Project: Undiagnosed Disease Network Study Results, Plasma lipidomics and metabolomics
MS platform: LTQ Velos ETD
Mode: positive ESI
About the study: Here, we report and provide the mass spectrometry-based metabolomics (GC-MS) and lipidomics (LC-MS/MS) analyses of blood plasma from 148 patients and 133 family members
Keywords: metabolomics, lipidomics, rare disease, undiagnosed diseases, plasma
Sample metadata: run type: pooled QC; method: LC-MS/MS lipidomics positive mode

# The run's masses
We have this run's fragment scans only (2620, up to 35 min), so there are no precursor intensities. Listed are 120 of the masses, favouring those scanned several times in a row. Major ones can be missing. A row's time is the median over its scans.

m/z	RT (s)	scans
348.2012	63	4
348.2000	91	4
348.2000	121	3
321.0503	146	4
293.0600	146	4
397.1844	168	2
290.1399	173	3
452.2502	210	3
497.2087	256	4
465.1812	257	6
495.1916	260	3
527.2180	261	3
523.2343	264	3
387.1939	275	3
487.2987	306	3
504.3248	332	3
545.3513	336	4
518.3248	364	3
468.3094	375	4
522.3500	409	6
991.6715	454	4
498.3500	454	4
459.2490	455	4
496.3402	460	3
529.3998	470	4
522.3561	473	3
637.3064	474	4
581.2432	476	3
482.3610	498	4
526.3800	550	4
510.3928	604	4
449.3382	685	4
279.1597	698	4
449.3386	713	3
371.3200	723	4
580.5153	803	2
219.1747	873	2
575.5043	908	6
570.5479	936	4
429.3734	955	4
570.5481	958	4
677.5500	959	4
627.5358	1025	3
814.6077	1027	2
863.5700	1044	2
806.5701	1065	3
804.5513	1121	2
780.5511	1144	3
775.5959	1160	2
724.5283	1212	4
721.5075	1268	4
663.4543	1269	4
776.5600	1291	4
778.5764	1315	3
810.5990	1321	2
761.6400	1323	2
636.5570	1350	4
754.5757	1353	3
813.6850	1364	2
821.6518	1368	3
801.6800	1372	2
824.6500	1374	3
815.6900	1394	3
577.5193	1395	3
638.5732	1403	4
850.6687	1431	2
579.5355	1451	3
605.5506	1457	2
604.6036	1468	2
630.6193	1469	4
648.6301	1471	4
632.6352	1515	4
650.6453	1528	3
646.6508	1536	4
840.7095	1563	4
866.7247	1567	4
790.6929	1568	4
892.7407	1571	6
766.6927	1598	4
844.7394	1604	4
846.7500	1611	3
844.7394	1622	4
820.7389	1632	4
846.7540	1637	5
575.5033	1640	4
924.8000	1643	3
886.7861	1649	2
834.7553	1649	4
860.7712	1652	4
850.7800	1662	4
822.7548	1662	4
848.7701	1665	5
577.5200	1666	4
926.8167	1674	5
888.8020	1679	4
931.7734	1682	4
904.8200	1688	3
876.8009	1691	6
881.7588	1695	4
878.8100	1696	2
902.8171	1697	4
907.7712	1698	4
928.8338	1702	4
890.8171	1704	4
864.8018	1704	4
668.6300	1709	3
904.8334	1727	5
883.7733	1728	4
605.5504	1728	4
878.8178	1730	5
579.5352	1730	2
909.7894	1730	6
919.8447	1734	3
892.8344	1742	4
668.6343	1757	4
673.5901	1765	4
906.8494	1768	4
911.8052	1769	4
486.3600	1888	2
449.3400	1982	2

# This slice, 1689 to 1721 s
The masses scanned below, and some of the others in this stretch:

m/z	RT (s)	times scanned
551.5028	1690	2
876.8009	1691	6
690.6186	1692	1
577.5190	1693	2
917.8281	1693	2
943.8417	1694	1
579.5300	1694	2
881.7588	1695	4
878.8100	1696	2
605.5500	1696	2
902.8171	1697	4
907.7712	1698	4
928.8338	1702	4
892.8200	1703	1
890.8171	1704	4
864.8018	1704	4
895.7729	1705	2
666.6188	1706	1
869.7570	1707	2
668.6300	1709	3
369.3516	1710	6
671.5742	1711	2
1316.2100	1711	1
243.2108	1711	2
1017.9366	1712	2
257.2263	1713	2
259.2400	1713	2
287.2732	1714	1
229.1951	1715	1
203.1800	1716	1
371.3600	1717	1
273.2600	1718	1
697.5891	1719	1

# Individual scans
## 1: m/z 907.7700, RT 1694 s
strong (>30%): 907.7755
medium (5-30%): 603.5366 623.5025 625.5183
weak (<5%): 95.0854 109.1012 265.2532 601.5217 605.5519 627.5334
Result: Likely formula C57H104O6 ([M+Na]+, ion C57H104NaO6+). Class: Glycerolipids.
Peak formulas, by exact mass: 95.0854 C7H11+; 109.1012 C8H13+; 265.2532 C18H33O+; 601.5217 C39H69O4+; 603.5366 C39H71O4+; 623.5025 C39H68NaO4+; 907.7755 precursor

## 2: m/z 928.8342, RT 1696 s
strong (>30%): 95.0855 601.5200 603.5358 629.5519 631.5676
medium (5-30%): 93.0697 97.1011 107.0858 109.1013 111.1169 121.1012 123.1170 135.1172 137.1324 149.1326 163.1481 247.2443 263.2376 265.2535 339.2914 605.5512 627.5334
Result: Lipid: TG 56:4 (C59H106O6, [M+NH4]+).
Peak formulas, by exact mass: 93.0697 C7H9+; 95.0855 C7H11+; 97.1011 C7H13+; 107.0858 C8H11+; 109.1013 C8H13+; 111.1169 C8H15+; 121.1012 C9H13+; 123.1170 C9H15+; 135.1172 C10H15+; 137.1324 C10H17+; 149.1326 C11H17+; 163.1481 C12H19+; 263.2376 C18H31O+; 265.2535 C18H33O+; 339.2914 C21H39O3+; 601.5200 C39H69O4+; 603.5358 C39H71O4+; 605.5512 C39H73O4+; 627.5334 C41H71O4+; 629.5519 C41H73O4+; 631.5676 C41H75O4+

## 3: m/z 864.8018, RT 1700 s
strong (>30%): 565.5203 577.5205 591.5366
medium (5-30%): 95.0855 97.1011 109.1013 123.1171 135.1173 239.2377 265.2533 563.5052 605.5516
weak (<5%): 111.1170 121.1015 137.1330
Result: triacylglycerol; TG 51:1; C54H102O6; [M+NH4]+.
Peak formulas, by exact mass: 95.0855 C7H11+; 97.1011 C7H13+; 109.1013 C8H13+; 111.1170 C8H15+; 121.1015 C9H13+; 123.1171 C9H15+; 135.1173 C10H15+; 137.1330 C10H17+; 239.2377 C16H31O+; 265.2533 C18H33O+; 563.5052 C36H67O4+; 565.5203 C36H69O4+; 577.5205 C37H69O4+; 591.5366 C38H71O4+; 605.5516 C39H73O4+

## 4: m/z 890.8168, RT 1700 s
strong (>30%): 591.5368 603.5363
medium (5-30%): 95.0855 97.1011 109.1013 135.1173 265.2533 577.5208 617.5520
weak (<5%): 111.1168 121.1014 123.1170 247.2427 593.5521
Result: Level 3: TG 53:2 | C56H104O6 | [M+NH4]+.
Peak formulas, by exact mass: 95.0855 C7H11+; 97.1011 C7H13+; 109.1013 C8H13+; 111.1168 C8H15+; 121.1014 C9H13+; 123.1170 C9H15+; 135.1173 C10H15+; 247.2427 C18H31+; 265.2533 C18H33O+; 577.5208 C37H69O4+; 591.5368 C38H71O4+; 593.5521 C38H73O4+; 603.5363 C39H71O4+; 617.5520 C40H73O4+

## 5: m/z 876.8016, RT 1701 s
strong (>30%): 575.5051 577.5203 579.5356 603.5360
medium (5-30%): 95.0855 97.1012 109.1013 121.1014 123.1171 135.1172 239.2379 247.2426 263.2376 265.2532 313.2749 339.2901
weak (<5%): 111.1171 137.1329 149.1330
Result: [M+NH4]+ of TG 52:2, C55H102O6 (rule-based lipid annotation).
Peak formulas, by exact mass: 95.0855 C7H11+; 97.1012 C7H13+; 109.1013 C8H13+; 111.1171 C8H15+; 121.1014 C9H13+; 123.1171 C9H15+; 135.1172 C10H15+; 137.1329 C10H17+; 149.1330 C11H17+; 239.2379 C16H31O+; 247.2426 C18H31+; 263.2376 C18H31O+; 265.2532 C18H33O+; 313.2749 C19H37O3+; 339.2901 C21H39O3+; 575.5051 C37H67O4+; 577.5203 C37H69O4+; 579.5356 C37H71O4+; 603.5360 C39H71O4+

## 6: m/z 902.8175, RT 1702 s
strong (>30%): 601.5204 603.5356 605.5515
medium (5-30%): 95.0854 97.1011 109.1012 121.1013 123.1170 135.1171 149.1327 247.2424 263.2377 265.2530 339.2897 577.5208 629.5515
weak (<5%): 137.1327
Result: Comes out with scan 1, and together they fit one molecule, C57H104O6, as [M+Na]+ there and [M+NH4]+ here. [M+NH4]+ of TG 54:3, C57H104O6 (rule-based lipid annotation). Only the total of carbons and double bonds is known.
Peak formulas, by exact mass: 95.0854 C7H11+; 97.1011 C7H13+; 109.1012 C8H13+; 121.1013 C9H13+; 123.1170 C9H15+; 135.1171 C10H15+; 137.1327 C10H17+; 149.1327 C11H17+; 247.2424 C18H31+; 263.2377 C18H31O+; 265.2530 C18H33O+; 339.2897 C21H39O3+; 577.5208 C37H69O4+; 601.5204 C39H69O4+; 603.5356 C39H71O4+; 605.5515 C39H73O4+; 629.5515 C41H73O4+

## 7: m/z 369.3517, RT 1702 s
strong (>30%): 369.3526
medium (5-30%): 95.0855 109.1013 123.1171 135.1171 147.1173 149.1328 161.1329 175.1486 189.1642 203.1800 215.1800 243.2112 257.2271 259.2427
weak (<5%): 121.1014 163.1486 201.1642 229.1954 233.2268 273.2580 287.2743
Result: Composition C27H45+; not identified further. Class: Steroids and steroid derivatives.
Peak formulas, by exact mass: 95.0855 C7H11+; 109.1013 C8H13+; 121.1014 C9H13+; 123.1171 C9H15+; 135.1171 C10H15+; 147.1173 C11H15+; 149.1328 C11H17+; 161.1329 C12H17+; 163.1486 C12H19+; 175.1486 C13H19+; 189.1642 C14H21+; 201.1642 C15H21+; 203.1800 C15H23+; 215.1800 C16H23+; 229.1954 C17H25+; 233.2268 C17H29+; 243.2112 C18H27+; 257.2271 C19H29+; 259.2427 C19H31+; 273.2580 C20H33+ loss of C7H12; 287.2743 C21H35+ loss of C6H10; 369.3526 precursor

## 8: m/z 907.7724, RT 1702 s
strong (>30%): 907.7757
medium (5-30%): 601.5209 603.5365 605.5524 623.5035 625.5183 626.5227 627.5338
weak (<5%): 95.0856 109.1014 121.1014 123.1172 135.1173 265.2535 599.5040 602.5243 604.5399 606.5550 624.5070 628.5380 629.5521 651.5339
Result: Elutes with scan 6, and the two masses fit one molecule, C57H104O6, as [M+NH4]+ there and [M+Na]+ here. That would make the ion C57H104NaO6+.
Peak formulas, by exact mass: 95.0856 C7H11+; 109.1014 C8H13+; 121.1014 C9H13+; 123.1172 C9H15+; 135.1173 C10H15+; 265.2535 C18H33O+; 601.5209 C39H69O4+; 603.5365 C39H71O4+; 605.5524 C39H73O4+; 623.5035 C39H68NaO4+; 651.5339 C41H72NaO4+; 907.7757 precursor

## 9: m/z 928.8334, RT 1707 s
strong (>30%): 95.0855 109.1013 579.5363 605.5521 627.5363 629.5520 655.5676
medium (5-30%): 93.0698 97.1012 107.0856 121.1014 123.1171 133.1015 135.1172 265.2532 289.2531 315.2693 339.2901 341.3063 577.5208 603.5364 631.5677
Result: [M+NH4]+ of TG 56:4, C59H106O6 (rule-based lipid annotation). Sum composition; the individual chains are not resolved.
Peak formulas, by exact mass: 93.0698 C7H9+; 95.0855 C7H11+; 97.1012 C7H13+; 107.0856 C8H11+; 109.1013 C8H13+; 121.1014 C9H13+; 123.1171 C9H15+; 133.1015 C10H13+; 135.1172 C10H15+; 265.2532 C18H33O+; 289.2531 C20H33O+; 315.2693 C22H35O+; 339.2901 C21H39O3+; 341.3063 C21H41O3+; 577.5208 C37H69O4+; 579.5363 C37H71O4+; 603.5364 C39H71O4+; 605.5521 C39H73O4+; 627.5363 C41H71O4+; 629.5520 C41H73O4+; 631.5677 C41H75O4+; 655.5676 C43H75O4+

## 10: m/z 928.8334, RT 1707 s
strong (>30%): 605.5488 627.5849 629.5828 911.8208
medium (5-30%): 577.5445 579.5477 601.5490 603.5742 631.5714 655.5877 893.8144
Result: Composition C59H110NO6+; not identified further.

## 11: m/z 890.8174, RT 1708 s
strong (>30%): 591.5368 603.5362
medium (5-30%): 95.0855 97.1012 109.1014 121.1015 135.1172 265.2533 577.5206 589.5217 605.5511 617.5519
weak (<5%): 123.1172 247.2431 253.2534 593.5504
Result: [M+NH4]+ of TG 53:2, C56H104O6 (rule-based lipid annotation).
Peak formulas, by exact mass: 95.0855 C7H11+; 97.1012 C7H13+; 109.1014 C8H13+; 121.1015 C9H13+; 123.1172 C9H15+; 135.1172 C10H15+; 247.2431 C18H31+; 253.2534 C17H33O+; 265.2533 C18H33O+; 577.5206 C37H69O4+; 589.5217 C38H69O4+; 591.5368 C38H71O4+; 593.5504 C38H73O4+; 603.5362 C39H71O4+; 605.5511 C39H73O4+; 617.5519 C40H73O4+

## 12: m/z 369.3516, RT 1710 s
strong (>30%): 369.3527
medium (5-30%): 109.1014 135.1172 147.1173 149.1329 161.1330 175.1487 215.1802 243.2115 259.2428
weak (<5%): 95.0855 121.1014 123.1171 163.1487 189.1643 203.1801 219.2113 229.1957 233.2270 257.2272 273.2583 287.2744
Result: Composition C27H45+; not identified further. Class: Steroids and steroid derivatives.
Peak formulas, by exact mass: 95.0855 C7H11+; 109.1014 C8H13+; 121.1014 C9H13+; 123.1171 C9H15+; 135.1172 C10H15+; 147.1173 C11H15+; 149.1329 C11H17+; 161.1330 C12H17+; 163.1487 C12H19+; 175.1487 C13H19+; 189.1643 C14H21+; 203.1801 C15H23+; 215.1802 C16H23+; 219.2113 C16H27+; 229.1957 C17H25+; 233.2270 C17H29+; 243.2115 C18H27+; 257.2272 C19H29+; 259.2428 C19H31+; 273.2583 C20H33+ loss of C7H12; 287.2744 C21H35+ loss of C6H10; 369.3527 precursor

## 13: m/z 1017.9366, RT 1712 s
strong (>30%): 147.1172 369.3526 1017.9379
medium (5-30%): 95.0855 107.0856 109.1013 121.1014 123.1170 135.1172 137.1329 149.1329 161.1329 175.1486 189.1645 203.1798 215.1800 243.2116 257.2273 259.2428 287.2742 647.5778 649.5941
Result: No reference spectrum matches. Formula: undetermined. Small ions: 161.1329 C12H17+, 149.1329 C11H17+, 147.1172 C11H15+, 137.1329 C10H17+, 135.1172 C10H15+, 123.1170 C9H15+, 121.1014 C9H13+, 109.1013 C8H13+, 107.0856 C8H11+, 95.0855 C7H11+.

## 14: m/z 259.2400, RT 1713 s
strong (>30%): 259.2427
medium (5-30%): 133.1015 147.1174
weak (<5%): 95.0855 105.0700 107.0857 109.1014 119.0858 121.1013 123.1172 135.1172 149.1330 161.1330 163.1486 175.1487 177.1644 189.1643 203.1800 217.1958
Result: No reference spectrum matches. Formula: undetermined. Small ions: 123.1172 C9H15+, 109.1014 C8H13+, 95.0855 C7H11+.

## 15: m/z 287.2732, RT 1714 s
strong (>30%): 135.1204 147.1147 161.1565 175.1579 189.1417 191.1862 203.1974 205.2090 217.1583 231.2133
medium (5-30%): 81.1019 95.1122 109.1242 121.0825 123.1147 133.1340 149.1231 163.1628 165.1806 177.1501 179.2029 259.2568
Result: Composition C21H35+; not identified further. A better scan would help confirm this. Some main peaks are unassigned, so the spectrum may be mixed.

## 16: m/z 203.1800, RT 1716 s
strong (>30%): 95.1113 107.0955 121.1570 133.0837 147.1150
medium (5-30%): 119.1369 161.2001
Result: Best ion formula, uncertain: C15H23+. A better scan would help confirm this. Some main peaks are unassigned, so the spectrum may be mixed.

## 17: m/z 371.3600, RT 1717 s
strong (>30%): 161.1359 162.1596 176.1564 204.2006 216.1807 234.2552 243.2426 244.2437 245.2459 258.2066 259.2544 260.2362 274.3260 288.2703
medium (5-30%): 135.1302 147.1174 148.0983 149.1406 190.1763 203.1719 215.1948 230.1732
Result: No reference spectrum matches. Formula: undetermined. Small ions: 149.1406 C5H17N4O+, 147.1174 C11H15+.

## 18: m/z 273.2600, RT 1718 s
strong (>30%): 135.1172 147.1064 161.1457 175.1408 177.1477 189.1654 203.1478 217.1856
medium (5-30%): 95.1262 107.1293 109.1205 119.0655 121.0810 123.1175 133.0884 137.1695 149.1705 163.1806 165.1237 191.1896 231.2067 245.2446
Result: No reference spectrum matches. Formula: undetermined. Small ions: 135.1172 C10H15+, 123.1175 C9H15+.

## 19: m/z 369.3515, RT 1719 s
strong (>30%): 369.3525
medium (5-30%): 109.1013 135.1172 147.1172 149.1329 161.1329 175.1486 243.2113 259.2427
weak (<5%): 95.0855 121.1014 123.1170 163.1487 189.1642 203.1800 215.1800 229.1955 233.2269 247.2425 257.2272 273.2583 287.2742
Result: Composition C27H45+; not identified further. Class: Steroids and steroid derivatives.
Peak formulas, by exact mass: 95.0855 C7H11+; 109.1013 C8H13+; 121.1014 C9H13+; 123.1170 C9H15+; 135.1172 C10H15+; 147.1172 C11H15+; 149.1329 C11H17+; 161.1329 C12H17+; 163.1487 C12H19+; 175.1486 C13H19+; 189.1642 C14H21+; 203.1800 C15H23+; 215.1800 C16H23+; 229.1955 C17H25+; 233.2269 C17H29+; 243.2113 C18H27+; 247.2425 C18H31+; 257.2272 C19H29+; 259.2427 C19H31+; 273.2583 C20H33+ loss of C7H12; 287.2742 C21H35+ loss of C6H10; 369.3525 precursor

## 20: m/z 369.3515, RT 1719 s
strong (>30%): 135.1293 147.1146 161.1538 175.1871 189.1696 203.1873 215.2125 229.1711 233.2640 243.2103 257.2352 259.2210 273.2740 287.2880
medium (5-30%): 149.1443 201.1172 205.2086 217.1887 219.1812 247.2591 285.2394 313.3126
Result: Best ion formula, uncertain: C27H45+. Some main peaks are unassigned, so the spectrum may be mixed.

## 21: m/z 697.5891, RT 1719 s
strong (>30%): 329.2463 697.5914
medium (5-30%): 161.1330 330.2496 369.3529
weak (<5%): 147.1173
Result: Likely formula C47H78O2 ([M+Na]+, ion C47H78NaO2+). Class: Steroids and steroid derivatives.
Peak formulas, by exact mass: 147.1173 C11H15+; 161.1330 C12H17+; 329.2463 C20H34NaO2+; 369.3529 C27H45+; 697.5914 precursor

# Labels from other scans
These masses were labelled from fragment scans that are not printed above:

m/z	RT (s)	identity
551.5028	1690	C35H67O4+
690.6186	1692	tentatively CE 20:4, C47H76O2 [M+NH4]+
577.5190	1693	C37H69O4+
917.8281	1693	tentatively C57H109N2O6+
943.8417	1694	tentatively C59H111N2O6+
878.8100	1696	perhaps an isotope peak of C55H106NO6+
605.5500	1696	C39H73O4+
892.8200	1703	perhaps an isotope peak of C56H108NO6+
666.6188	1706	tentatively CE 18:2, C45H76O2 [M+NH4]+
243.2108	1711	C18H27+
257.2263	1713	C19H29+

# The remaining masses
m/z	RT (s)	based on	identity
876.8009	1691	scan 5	TG 52:2, C55H102O6 [M+NH4]+
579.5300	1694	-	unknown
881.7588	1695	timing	probably [M+Na]+ of the molecule that gives 876.8009 (TG 52:2)
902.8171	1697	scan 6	TG 54:3, C57H104O6 [M+NH4]+
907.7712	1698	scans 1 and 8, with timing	probably [M+Na]+ of the molecule that gives 902.8171 (TG 54:3)
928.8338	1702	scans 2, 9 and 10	TG 56:4, C59H106O6 [M+NH4]+
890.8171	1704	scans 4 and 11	TG 53:2, C56H104O6 [M+NH4]+
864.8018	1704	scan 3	TG 51:1, C54H102O6 [M+NH4]+
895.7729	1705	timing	probably [M+Na]+ of the molecule that gives 890.8171 (TG 53:2)
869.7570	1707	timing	probably [M+Na]+ of the molecule that gives 864.8018 (TG 51:1)
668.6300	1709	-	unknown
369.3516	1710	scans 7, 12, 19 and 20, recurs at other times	C27H45+ (perhaps background, or a peak's tail)
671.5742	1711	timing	probably [M+Na]+ of the molecule that gives 666.6188 (tentatively CE 18:2)
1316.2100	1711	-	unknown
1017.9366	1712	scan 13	unknown
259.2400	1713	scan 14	unknown
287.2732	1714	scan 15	probably C21H35+ (the spectrum may be mixed)
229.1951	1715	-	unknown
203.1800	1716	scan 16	tentatively C15H23+ (the spectrum may be mixed)
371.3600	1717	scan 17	unknown
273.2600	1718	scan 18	unknown
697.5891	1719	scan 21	probably C47H78O2 [M+Na]+

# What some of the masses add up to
- At 1691 s, 2 masses probably come from one molecule, TG 52:2 (C55H102O6): 876.8009 [M+NH4]+ and 881.7588 [M+Na]+.
- At 1697 s, 2 masses probably come from one molecule, TG 54:3 (C57H104O6): 902.8171 [M+NH4]+ and 907.7712 [M+Na]+.
- At 1704 s, 2 masses probably come from one molecule, TG 53:2 (C56H104O6): 890.8171 [M+NH4]+ and 895.7729 [M+Na]+.
- At 1704 s, 2 masses probably come from one molecule, TG 51:1 (C54H102O6): 864.8018 [M+NH4]+ and 869.7570 [M+Na]+.
- At 1706 s, 2 masses probably come from one molecule, tentatively CE 18:2 (C45H76O2): 666.6188 [M+NH4]+ and 671.5742 [M+Na]+.